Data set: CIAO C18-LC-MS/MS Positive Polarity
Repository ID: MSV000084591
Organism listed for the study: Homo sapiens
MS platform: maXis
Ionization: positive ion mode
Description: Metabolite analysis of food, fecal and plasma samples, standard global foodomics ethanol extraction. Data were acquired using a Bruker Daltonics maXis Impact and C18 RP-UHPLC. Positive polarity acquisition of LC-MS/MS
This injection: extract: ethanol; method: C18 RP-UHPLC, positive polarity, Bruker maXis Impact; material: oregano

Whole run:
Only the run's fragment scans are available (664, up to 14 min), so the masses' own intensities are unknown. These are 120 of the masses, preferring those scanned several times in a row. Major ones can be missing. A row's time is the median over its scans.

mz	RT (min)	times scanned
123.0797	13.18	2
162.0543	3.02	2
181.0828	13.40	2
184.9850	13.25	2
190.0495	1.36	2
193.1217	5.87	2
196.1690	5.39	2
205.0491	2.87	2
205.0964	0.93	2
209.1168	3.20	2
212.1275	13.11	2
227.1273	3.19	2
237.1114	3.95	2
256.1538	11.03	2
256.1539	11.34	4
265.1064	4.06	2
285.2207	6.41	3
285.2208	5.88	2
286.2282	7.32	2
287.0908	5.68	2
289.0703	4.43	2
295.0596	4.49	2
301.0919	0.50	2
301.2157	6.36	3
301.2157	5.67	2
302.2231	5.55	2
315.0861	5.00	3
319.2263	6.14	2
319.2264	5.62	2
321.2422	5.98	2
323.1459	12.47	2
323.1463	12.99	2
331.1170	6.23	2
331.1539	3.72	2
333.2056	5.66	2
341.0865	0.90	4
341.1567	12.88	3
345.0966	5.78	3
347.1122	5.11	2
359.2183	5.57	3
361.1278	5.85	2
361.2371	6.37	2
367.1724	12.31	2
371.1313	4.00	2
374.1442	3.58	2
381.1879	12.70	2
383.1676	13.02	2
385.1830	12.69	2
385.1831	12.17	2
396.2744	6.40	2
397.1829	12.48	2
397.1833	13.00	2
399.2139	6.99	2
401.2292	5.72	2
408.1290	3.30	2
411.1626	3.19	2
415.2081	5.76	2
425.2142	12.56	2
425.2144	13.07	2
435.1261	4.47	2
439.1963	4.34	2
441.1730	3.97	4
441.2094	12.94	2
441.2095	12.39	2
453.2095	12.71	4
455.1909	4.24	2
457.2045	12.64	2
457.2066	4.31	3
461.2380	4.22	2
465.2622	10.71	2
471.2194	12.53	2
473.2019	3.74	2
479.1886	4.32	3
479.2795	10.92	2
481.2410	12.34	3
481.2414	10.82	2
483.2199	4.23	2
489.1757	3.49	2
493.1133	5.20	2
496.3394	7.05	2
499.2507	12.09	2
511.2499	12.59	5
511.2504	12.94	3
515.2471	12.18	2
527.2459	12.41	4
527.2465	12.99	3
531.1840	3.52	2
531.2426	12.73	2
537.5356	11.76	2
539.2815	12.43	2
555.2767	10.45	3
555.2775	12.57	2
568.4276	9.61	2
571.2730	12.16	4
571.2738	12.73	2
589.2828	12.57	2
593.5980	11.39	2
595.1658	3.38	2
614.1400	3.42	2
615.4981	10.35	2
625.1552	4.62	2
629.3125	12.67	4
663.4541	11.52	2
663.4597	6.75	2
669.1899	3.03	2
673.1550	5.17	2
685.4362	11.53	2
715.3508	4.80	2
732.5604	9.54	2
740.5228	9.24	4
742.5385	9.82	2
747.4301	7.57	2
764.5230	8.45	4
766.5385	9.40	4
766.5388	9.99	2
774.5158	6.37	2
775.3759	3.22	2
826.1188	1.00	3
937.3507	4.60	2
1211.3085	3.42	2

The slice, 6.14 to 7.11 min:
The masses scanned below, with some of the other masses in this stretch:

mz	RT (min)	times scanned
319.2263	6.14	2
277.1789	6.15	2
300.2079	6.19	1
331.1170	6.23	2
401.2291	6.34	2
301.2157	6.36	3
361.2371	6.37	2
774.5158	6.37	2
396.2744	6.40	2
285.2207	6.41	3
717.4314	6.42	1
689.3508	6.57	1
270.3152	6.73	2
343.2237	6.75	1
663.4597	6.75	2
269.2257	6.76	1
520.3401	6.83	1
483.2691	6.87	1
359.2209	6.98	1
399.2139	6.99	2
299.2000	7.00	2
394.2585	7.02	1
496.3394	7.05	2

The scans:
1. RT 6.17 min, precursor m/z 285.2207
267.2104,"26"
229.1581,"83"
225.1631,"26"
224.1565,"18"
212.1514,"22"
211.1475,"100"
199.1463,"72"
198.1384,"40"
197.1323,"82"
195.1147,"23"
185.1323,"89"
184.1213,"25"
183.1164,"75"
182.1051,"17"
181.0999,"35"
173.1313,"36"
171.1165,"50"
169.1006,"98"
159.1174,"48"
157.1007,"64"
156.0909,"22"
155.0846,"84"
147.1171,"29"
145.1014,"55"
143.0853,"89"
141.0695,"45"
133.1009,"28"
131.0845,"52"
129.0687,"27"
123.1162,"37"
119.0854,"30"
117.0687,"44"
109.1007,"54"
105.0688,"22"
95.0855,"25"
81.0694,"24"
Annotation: The ion is C20H29O+.
Fragment ions: 267.2104 C20H27+ loss of H2O | 229.1581 C16H21O+ loss of C4H8 | 225.1631 C17H21+ loss of C3H8O | 211.1475 C16H19+ loss of C4H10O | 199.1463 C15H19+ loss of C5H10O | 197.1323 C15H17+ loss of C5H12O | 185.1323 C14H17+ loss of C6H12O | 183.1164 C14H15+ loss of C6H14O | 173.1313 C13H17+ loss of C7H12O | 171.1165 C13H15+ loss of C7H14O | 169.1006 C13H13+ loss of C7H16O | 157.1007 C12H13+ loss of C8H16O | 155.0846 C12H11+ loss of C8H18O | 147.1171 C11H15+ loss of C9H14O | 145.1014 C11H13+ loss of C9H16O | 143.0853 C11H11+ loss of C9H18O | 141.0695 C11H9+ loss of C9H20O | 133.1009 C10H13+ loss of C10H16O | 131.0845 C10H11+ loss of C10H18O | 129.0687 C10H9+ loss of C10H20O | 123.1162 C9H15+ loss of C11H14O | 119.0854 C9H11+ loss of C11H18O | 117.0687 C9H9+ loss of C11H20O | 109.1007 C8H13+ loss of C12H16O | 105.0688 C8H9+ loss of C12H20O | 95.0855 C7H11+ loss of C13H18O | 81.0694 C6H9+

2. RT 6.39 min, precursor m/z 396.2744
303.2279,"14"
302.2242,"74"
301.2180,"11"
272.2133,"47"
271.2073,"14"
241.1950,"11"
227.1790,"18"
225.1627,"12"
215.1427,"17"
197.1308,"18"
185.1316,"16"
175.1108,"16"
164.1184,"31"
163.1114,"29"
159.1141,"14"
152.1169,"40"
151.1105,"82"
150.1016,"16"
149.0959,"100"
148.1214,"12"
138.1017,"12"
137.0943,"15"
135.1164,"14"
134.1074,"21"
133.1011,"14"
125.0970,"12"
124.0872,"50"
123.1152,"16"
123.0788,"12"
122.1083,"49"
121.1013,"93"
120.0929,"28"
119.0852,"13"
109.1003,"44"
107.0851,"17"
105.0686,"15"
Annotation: Likely formula C22H34O5 ([M+NH4]+, ion C22H38NO5+).
Possible structures for C22H34O5 [M+NH4]+ (probability): 44% Pleuromutilin, C=CC1(C)CC(OC(=O)CO)C2(C)C(C)CCC3(CCC(=O)C32)C(C)C1O | 56% not listed
Fragment ions: 302.2242 C20H30O2+• | 272.2133 C19H28O+• | 215.1427 C15H19O+ | 197.1308 C15H17+ | 185.1316 C14H17+ | 175.1108 C12H15O+ | 164.1184 C11H16O+• | 163.1114 C11H15O+ | 151.1105 C10H15O+ | 149.0959 C10H13O+ | 135.1164 C10H15+ | 133.1011 C10H13+ | 121.1013 C9H13+ | 120.0929 C9H12+• | 119.0852 C9H11+ | 109.1003 C8H13+ | 107.0851 C8H11+ | 105.0686 C8H9+

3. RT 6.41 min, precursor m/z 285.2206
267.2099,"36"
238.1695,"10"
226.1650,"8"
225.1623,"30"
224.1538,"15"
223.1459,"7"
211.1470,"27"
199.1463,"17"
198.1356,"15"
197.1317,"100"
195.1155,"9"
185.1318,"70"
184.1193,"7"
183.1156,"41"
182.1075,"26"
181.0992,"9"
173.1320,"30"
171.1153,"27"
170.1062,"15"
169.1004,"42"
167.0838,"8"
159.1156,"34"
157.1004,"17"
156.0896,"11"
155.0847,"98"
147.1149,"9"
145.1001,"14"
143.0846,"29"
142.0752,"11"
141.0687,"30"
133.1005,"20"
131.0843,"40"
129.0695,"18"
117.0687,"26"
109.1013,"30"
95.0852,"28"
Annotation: The ion is C20H29O+. Likely class: Prenol lipids.
Fragment ions: 267.2099 C20H27+ loss of H2O | 225.1623 C17H21+ loss of C3H8O | 224.1538 C17H20+• | 223.1459 C17H19+ | 211.1470 C16H19+ loss of C4H10O | 199.1463 C15H19+ loss of C5H10O | 197.1317 C15H17+ loss of C5H12O | 185.1318 C14H17+ loss of C6H12O | 183.1156 C14H15+ loss of C6H14O | 182.1075 C14H14+• | 173.1320 C13H17+ loss of C7H12O | 171.1153 C13H15+ loss of C7H14O | 169.1004 C13H13+ loss of C7H16O | 159.1156 C12H15+ loss of C8H14O | 157.1004 C12H13+ loss of C8H16O | 155.0847 C12H11+ loss of C8H18O | 145.1001 C11H13+ loss of C9H16O | 143.0846 C11H11+ loss of C9H18O | 141.0687 C11H9+ loss of C9H20O | 133.1005 C10H13+ loss of C10H16O | 131.0843 C10H11+ loss of C10H18O | 129.0695 C10H9+ loss of C10H20O | 117.0687 C9H9+ loss of C11H20O | 109.1013 C8H13+ loss of C12H16O | 95.0852 C7H11+ loss of C13H18O

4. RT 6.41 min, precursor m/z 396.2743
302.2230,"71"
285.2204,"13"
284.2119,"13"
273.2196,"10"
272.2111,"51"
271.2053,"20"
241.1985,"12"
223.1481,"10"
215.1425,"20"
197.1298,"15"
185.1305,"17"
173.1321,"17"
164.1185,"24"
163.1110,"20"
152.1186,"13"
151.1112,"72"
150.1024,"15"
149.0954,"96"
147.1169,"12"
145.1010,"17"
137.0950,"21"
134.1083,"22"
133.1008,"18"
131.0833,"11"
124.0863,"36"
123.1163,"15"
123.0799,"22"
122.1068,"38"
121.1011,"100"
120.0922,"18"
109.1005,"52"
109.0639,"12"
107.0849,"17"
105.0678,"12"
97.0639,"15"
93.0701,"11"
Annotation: Likely formula C22H34O5 ([M+NH4]+, ion C22H38NO5+).
Possible structures for C22H34O5 [M+NH4]+ (probability): 44% Pleuromutilin, C=CC1(C)CC(OC(=O)CO)C2(C)C(C)CCC3(CCC(=O)C32)C(C)C1O | 56% not listed
Fragment ions: 302.2230 C20H30O2+• | 285.2204 C20H29O+ | 284.2119 C20H28O+• | 273.2196 C19H29O+ loss of C3H9NO4 | 272.2111 C19H28O+• | 271.2053 C19H27O+ | 215.1425 C15H19O+ | 173.1321 C13H17+ | 164.1185 C11H16O+• | 163.1110 C11H15O+ | 151.1112 C10H15O+ | 150.1024 C10H14O+• | 149.0954 C10H13O+ | 147.1169 C11H15+ | 145.1010 C11H13+ | 137.0950 C9H13O+ | 134.1083 C10H14+• | 133.1008 C10H13+ | 123.1163 C9H15+ | 123.0799 C8H11O+ | 121.1011 C9H13+ | 120.0922 C9H12+• | 109.1005 C8H13+ | 109.0639 C7H9O+ | 107.0849 C8H11+ | 97.0639 C6H9O+ | 93.0701 C7H9+

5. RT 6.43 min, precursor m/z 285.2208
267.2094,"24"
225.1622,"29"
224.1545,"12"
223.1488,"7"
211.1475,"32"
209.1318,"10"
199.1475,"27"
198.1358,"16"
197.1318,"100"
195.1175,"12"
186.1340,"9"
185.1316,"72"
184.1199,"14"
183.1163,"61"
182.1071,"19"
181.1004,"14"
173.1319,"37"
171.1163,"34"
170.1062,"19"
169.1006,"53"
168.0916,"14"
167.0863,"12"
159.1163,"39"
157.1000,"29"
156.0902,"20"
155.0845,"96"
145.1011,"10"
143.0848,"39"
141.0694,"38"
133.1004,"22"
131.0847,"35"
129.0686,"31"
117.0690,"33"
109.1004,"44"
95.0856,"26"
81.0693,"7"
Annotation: The ion is C20H29O+.
Fragment ions: 267.2094 C20H27+ loss of H2O | 225.1622 C17H21+ loss of C3H8O | 224.1545 C17H20+• | 211.1475 C16H19+ loss of C4H10O | 199.1475 C15H19+ loss of C5H10O | 197.1318 C15H17+ loss of C5H12O | 185.1316 C14H17+ loss of C6H12O | 183.1163 C14H15+ loss of C6H14O | 182.1071 C14H14+• | 173.1319 C13H17+ loss of C7H12O | 171.1163 C13H15+ loss of C7H14O | 169.1006 C13H13+ loss of C7H16O | 168.0916 C13H12+• | 159.1163 C12H15+ loss of C8H14O | 157.1000 C12H13+ loss of C8H16O | 155.0845 C12H11+ loss of C8H18O | 145.1011 C11H13+ loss of C9H16O | 143.0848 C11H11+ loss of C9H18O | 141.0694 C11H9+ loss of C9H20O | 133.1004 C10H13+ loss of C10H16O | 131.0847 C10H11+ loss of C10H18O | 129.0686 C10H9+ loss of C10H20O | 117.0690 C9H9+ loss of C11H20O | 109.1004 C8H13+ loss of C12H16O | 95.0856 C7H11+ loss of C13H18O | 81.0693 C6H9+

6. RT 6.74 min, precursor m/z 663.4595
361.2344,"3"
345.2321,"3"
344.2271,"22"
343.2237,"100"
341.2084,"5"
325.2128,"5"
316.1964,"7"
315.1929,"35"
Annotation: The ion is C40H64NaO6+.

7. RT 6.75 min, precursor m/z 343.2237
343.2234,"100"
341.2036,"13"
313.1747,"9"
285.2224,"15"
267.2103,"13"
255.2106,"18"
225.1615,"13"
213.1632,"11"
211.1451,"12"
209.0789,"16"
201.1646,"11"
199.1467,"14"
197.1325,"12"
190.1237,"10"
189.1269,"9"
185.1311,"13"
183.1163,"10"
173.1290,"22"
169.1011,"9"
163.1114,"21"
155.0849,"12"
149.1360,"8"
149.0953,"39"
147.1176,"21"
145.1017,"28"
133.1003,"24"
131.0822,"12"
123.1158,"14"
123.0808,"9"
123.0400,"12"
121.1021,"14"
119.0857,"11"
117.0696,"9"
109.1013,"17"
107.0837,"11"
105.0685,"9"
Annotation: Tentative composition C20H32NaO3+.
Fragment ions: 343.2234 precursor | 313.1747 C18H26NaO3+ loss of C2H6 | 267.2103 C20H27+ | 255.2106 C19H27+ | 213.1632 C16H21+ | 199.1467 C15H19+ | 189.1269 C13H17O+ loss of C7H15NaO2 | 185.1311 C14H17+ | 183.1163 C14H15+ | 169.1011 C13H13+ | 163.1114 C11H15O+ loss of C9H17NaO2 | 155.0849 C12H11+ | 149.0953 C10H13O+ loss of C10H19NaO2 | 133.1003 C10H13+ | 123.1158 C9H15+ | 123.0808 C8H11O+ | 119.0857 C9H11+ | 117.0696 C9H9+ | 109.1013 C8H13+ | 105.0685 C8H9+

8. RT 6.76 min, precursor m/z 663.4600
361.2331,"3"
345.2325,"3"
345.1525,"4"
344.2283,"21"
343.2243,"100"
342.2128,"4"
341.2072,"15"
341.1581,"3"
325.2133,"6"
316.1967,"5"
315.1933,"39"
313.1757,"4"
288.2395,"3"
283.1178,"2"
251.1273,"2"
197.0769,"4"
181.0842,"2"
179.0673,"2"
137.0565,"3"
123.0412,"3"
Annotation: The ion is C40H64NaO6+.
Fragment ions: 341.2072 C20H30NaO3+ | 313.1757 C18H26NaO3+ | 197.0769 C8H14NaO4+

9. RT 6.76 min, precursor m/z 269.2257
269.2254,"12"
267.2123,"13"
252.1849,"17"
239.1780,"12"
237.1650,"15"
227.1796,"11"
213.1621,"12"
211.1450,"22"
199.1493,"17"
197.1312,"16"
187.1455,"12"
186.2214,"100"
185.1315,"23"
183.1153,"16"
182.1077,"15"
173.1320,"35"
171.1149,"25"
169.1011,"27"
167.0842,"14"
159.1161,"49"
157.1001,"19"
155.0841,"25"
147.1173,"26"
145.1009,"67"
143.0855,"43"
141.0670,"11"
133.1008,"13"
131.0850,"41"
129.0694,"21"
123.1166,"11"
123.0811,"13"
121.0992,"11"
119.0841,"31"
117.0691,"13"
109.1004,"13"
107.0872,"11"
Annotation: The ion is C20H29+.
Fragment ions: 269.2254 precursor | 239.1780 C18H23+ loss of C2H6 | 227.1796 C17H23+ loss of C3H6 | 213.1621 C16H21+ loss of C4H8 | 197.1312 C15H17+ loss of C5H12 | 185.1315 C14H17+ loss of C6H12 | 183.1153 C14H15+ loss of C6H14 | 173.1320 C13H17+ loss of C7H12 | 169.1011 C13H13+ loss of C7H16 | 159.1161 C12H15+ loss of C8H14 | 157.1001 C12H13+ loss of C8H16 | 155.0841 C12H11+ loss of C8H18 | 145.1009 C11H13+ loss of C9H16 | 143.0855 C11H11+ loss of C9H18 | 133.1008 C10H13+ loss of C10H16 | 131.0850 C10H11+ loss of C10H18 | 129.0694 C10H9+ loss of C10H20 | 123.1166 C9H15+ loss of C11H14 | 119.0841 C9H11+ loss of C11H18 | 117.0691 C9H9+ loss of C11H20 | 109.1004 C8H13+ loss of C12H16

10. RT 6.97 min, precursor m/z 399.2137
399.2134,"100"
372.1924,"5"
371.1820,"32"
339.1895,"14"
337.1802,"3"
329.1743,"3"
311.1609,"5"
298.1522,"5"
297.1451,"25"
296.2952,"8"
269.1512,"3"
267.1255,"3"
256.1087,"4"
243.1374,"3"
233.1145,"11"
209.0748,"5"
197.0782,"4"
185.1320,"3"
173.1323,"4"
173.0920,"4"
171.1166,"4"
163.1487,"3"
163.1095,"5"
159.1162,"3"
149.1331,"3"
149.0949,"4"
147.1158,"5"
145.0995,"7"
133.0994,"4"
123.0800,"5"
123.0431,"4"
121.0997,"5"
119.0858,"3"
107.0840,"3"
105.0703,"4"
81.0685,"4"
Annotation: Tentative composition C22H32NaO5+. Another ion of the same compound would help confirm this.
Fragment ions: 399.2134 precursor | 371.1820 C20H28NaO5+ loss of C2H4 | 339.1895 C20H28NaO3+ loss of C2H4O2 | 329.1743 C20H25O4+ | 298.1522 C17H23NaO3+• | 297.1451 C17H22NaO3+ loss of C5H10O2 | 243.1374 C16H19O2+ loss of C6H13NaO3 | 233.1145 C12H18NaO3+ loss of C10H14O2 | 197.0782 C8H14NaO4+ | 185.1320 C14H17+ | 173.1323 C13H17+ | 173.0920 C10H14NaO+ | 171.1166 C13H15+ | 163.1095 C9H16NaO+ | 159.1162 C12H15+ | 149.0949 C10H13O+ | 147.1158 C11H15+ | 123.0800 C8H11O+ | 121.0997 C9H13+ | 119.0858 C9H11+ | 105.0703 C8H9+ | 81.0685 C6H9+

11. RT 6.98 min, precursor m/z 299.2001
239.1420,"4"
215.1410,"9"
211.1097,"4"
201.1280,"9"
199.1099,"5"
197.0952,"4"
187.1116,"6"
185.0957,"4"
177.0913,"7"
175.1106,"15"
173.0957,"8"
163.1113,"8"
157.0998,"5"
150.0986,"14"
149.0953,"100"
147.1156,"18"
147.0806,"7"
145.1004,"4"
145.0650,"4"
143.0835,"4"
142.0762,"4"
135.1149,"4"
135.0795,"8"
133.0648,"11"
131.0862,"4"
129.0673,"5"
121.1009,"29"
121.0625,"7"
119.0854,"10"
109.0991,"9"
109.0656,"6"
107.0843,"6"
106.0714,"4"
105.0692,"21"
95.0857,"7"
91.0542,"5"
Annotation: The ion is C20H27O2+.
Fragment ions: 239.1420 C17H19O+ loss of C3H8O | 215.1410 C15H19O+ loss of C5H8O | 199.1099 C14H15O+ loss of C6H12O | 197.0952 C14H13O+ loss of C6H14O | 187.1116 C13H15O+ loss of C7H12O | 185.0957 C13H13O+ loss of C7H14O | 177.0913 C11H13O2+ loss of C9H14 | 175.1106 C12H15O+ loss of C8H12O | 173.0957 C12H13O+ loss of C8H14O | 163.1113 C11H15O+ loss of C9H12O | 157.0998 C12H13+ loss of C8H14O2 | 149.0953 C10H13O+ loss of C10H14O | 147.1156 C11H15+ loss of C9H12O2 | 147.0806 C10H11O+ loss of C10H16O | 145.1004 C11H13+ loss of C9H14O2 | 145.0650 C10H9O+ loss of C10H18O | 135.0795 C9H11O+ loss of C11H16O | 133.0648 C9H9O+ loss of C11H18O | 121.1009 C9H13+ loss of C11H14O2 | 119.0854 C9H11+ loss of C11H16O2 | 107.0843 C8H11+ loss of C12H16O2 | 105.0692 C8H9+ loss of C12H18O2 | 95.0857 C7H11+ | 91.0542 C7H7+

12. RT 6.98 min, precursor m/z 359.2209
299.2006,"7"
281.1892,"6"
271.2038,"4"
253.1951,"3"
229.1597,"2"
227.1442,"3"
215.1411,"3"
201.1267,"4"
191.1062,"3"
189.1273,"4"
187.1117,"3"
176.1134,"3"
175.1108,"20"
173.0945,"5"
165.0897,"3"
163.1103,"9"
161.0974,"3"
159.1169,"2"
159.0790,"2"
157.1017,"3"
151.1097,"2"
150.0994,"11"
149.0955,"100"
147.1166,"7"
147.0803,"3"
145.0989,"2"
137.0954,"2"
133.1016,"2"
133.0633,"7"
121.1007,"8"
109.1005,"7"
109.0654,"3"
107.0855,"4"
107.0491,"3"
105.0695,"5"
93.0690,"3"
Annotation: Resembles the [M+H]+ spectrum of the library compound (CC(C)C1=CC2=CCC3C(C)(C(=O)O)CCCC3(C)C2CC1=O, m/z 317.2111); the precursor differs by +C2H2O. (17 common, 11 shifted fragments) Ion C22H31O4+, neutral C22H30O4. The formula is firmer than the structure.
Fragment ions: 271.2038 C19H27O+ loss of C3H4O3 | 215.1411 C15H19O+ loss of C7H12O3 | 201.1267 C14H17O+ loss of C8H14O3 | 191.1062 C12H15O2+ loss of C10H16O2 | 189.1273 C13H17O+ loss of C9H14O3 | 187.1117 C13H15O+ loss of C9H16O3 | 175.1108 C12H15O+ loss of C10H16O3 | 173.0945 C12H13O+ loss of C10H18O3 | 163.1103 C11H15O+ loss of C11H16O3 | 159.1169 C12H15+ | 159.0790 C11H11O+ | 149.0955 C10H13O+ | 147.1166 C11H15+ | 147.0803 C10H11O+ | 137.0954 C9H13O+ | 133.1016 C10H13+ | 133.0633 C9H9O+ | 121.1007 C9H13+ | 109.1005 C8H13+ | 107.0855 C8H11+ | 107.0491 C7H7O+ | 105.0695 C8H9+ | 93.0690 C7H9+

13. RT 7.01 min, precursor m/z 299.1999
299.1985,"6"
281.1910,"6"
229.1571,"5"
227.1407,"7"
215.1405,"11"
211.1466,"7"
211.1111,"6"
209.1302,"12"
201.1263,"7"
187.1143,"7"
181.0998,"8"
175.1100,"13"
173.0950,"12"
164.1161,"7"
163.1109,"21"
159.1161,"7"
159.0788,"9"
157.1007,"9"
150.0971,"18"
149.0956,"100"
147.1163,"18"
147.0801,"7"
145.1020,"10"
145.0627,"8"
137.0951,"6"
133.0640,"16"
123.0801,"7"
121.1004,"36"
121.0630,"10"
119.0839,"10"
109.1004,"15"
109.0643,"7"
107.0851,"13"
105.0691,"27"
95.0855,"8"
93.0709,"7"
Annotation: The ion is C20H27O2+.
Fragment ions: 299.1985 precursor | 229.1571 C16H21O+ loss of C4H6O | 227.1407 C16H19O+ loss of C4H8O | 211.1466 C16H19+ loss of C4H8O2 | 211.1111 C15H15O+ loss of C5H12O | 209.1302 C16H17+ loss of C4H10O2 | 201.1263 C14H17O+ loss of C6H10O | 181.0998 C14H13+ loss of C6H14O2 | 175.1100 C12H15O+ loss of C8H12O | 173.0950 C12H13O+ loss of C8H14O | 163.1109 C11H15O+ loss of C9H12O | 159.1161 C12H15+ loss of C8H12O2 | 159.0788 C11H11O+ loss of C9H16O | 157.1007 C12H13+ loss of C8H14O2 | 149.0956 C10H13O+ loss of C10H14O | 147.1163 C11H15+ loss of C9H12O2 | 147.0801 C10H11O+ loss of C10H16O | 137.0951 C9H13O+ loss of C11H14O | 133.0640 C9H9O+ loss of C11H18O | 123.0801 C8H11O+ loss of C12H16O | 121.1004 C9H13+ loss of C11H14O2 | 109.1004 C8H13+ loss of C12H14O2 | 109.0643 C7H9O+ loss of C13H18O | 107.0851 C8H11+ loss of C12H16O2 | 105.0691 C8H9+ loss of C12H18O2 | 95.0855 C7H11+

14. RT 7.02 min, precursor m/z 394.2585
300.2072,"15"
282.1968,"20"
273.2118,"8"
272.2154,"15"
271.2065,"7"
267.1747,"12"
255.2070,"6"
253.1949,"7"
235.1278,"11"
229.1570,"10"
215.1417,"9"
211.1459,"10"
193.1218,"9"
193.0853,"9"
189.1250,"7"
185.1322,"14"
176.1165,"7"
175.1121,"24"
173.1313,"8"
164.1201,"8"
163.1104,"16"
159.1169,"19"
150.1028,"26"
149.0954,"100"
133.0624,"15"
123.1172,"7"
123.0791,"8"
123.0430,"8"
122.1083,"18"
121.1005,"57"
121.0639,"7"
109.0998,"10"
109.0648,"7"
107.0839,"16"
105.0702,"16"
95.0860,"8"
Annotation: Likely formula C22H32O5 ([M+NH4]+, ion C22H36NO5+).
Fragment ions: 300.2072 C20H28O2+• | 282.1968 C20H26O+• | 267.1747 C19H23O+ | 253.1949 C19H25+ | 229.1570 C16H21O+ loss of C6H15NO4 | 215.1417 C15H19O+ loss of C7H17NO4 | 211.1459 C16H19+ | 193.1218 C12H17O2+ | 193.0853 C11H13O3+ | 185.1322 C14H17+ | 175.1121 C12H15O+ | 173.1313 C13H17+ | 163.1104 C11H15O+ | 159.1169 C12H15+ | 150.1028 C10H14O+• | 149.0954 C10H13O+ | 123.1172 C9H15+ | 123.0791 C8H11O+ | 121.1005 C9H13+ | 121.0639 C8H9O+ | 109.0998 C8H13+ | 109.0648 C7H9O+ | 105.0702 C8H9+ | 95.0860 C7H11+

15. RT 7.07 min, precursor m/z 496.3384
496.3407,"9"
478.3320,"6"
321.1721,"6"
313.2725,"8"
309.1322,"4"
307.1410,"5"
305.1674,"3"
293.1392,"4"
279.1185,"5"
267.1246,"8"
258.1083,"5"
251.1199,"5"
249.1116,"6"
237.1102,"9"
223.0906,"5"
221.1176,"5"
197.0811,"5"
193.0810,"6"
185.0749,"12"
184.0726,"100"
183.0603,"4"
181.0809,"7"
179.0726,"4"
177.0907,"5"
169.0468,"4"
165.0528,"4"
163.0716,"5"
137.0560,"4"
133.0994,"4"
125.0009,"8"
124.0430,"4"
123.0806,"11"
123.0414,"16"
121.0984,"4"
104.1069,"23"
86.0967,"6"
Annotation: Lipid: LPC 16:0 (C24H50NO7P, [M+H]+).
Fragment ions: 496.3407 precursor | 313.2725 C19H37O3+ loss of C5H14NO4P | 258.1083 C8H21NO6P+ | 249.1116 C14H17O4+ | 237.1102 C13H17O4+ | 221.1176 C13H17O3+ | 197.0811 C10H13O4+ | 184.0726 C5H15NO4P+ | 177.0907 C11H13O2+ | 123.0806 C8H11O+ | 104.1069 C5H14NO+ | 86.0967 C5H12N+

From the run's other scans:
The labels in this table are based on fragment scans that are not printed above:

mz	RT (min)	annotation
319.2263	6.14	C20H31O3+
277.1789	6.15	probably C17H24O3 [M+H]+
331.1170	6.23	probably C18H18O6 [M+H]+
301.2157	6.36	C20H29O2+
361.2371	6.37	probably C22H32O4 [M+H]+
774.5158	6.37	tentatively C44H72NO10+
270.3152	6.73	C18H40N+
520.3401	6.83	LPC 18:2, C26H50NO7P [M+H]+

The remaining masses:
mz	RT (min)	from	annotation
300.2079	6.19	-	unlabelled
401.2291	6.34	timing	probably [M+Na]+ of the molecule that gives 396.2744 (C22H34O5)
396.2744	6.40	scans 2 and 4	probably C22H34O5 [M+NH4]+
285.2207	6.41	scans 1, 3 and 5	C20H29O+
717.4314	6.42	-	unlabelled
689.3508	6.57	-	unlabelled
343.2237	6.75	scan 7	tentatively C20H32NaO3+
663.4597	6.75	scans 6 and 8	C40H64NaO6+
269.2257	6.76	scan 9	C20H29+
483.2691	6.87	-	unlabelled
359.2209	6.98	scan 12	probably C22H30O4 [M+H]+
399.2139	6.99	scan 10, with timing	probably [M+Na]+ of the molecule that gives 394.2585 (C22H32O5)
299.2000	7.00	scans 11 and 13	C20H27O2+
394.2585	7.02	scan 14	probably C22H32O5 [M+NH4]+
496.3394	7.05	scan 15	LPC 16:0, C24H50NO7P [M+H]+

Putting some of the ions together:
- At 6.40 min, 2 masses probably come from one molecule, C22H34O5: 396.2744 [M+NH4]+ and 401.2291 [M+Na]+.
- At 7.02 min, 2 masses probably come from one molecule, C22H32O5: 394.2585 [M+NH4]+ and 399.2139 [M+Na]+.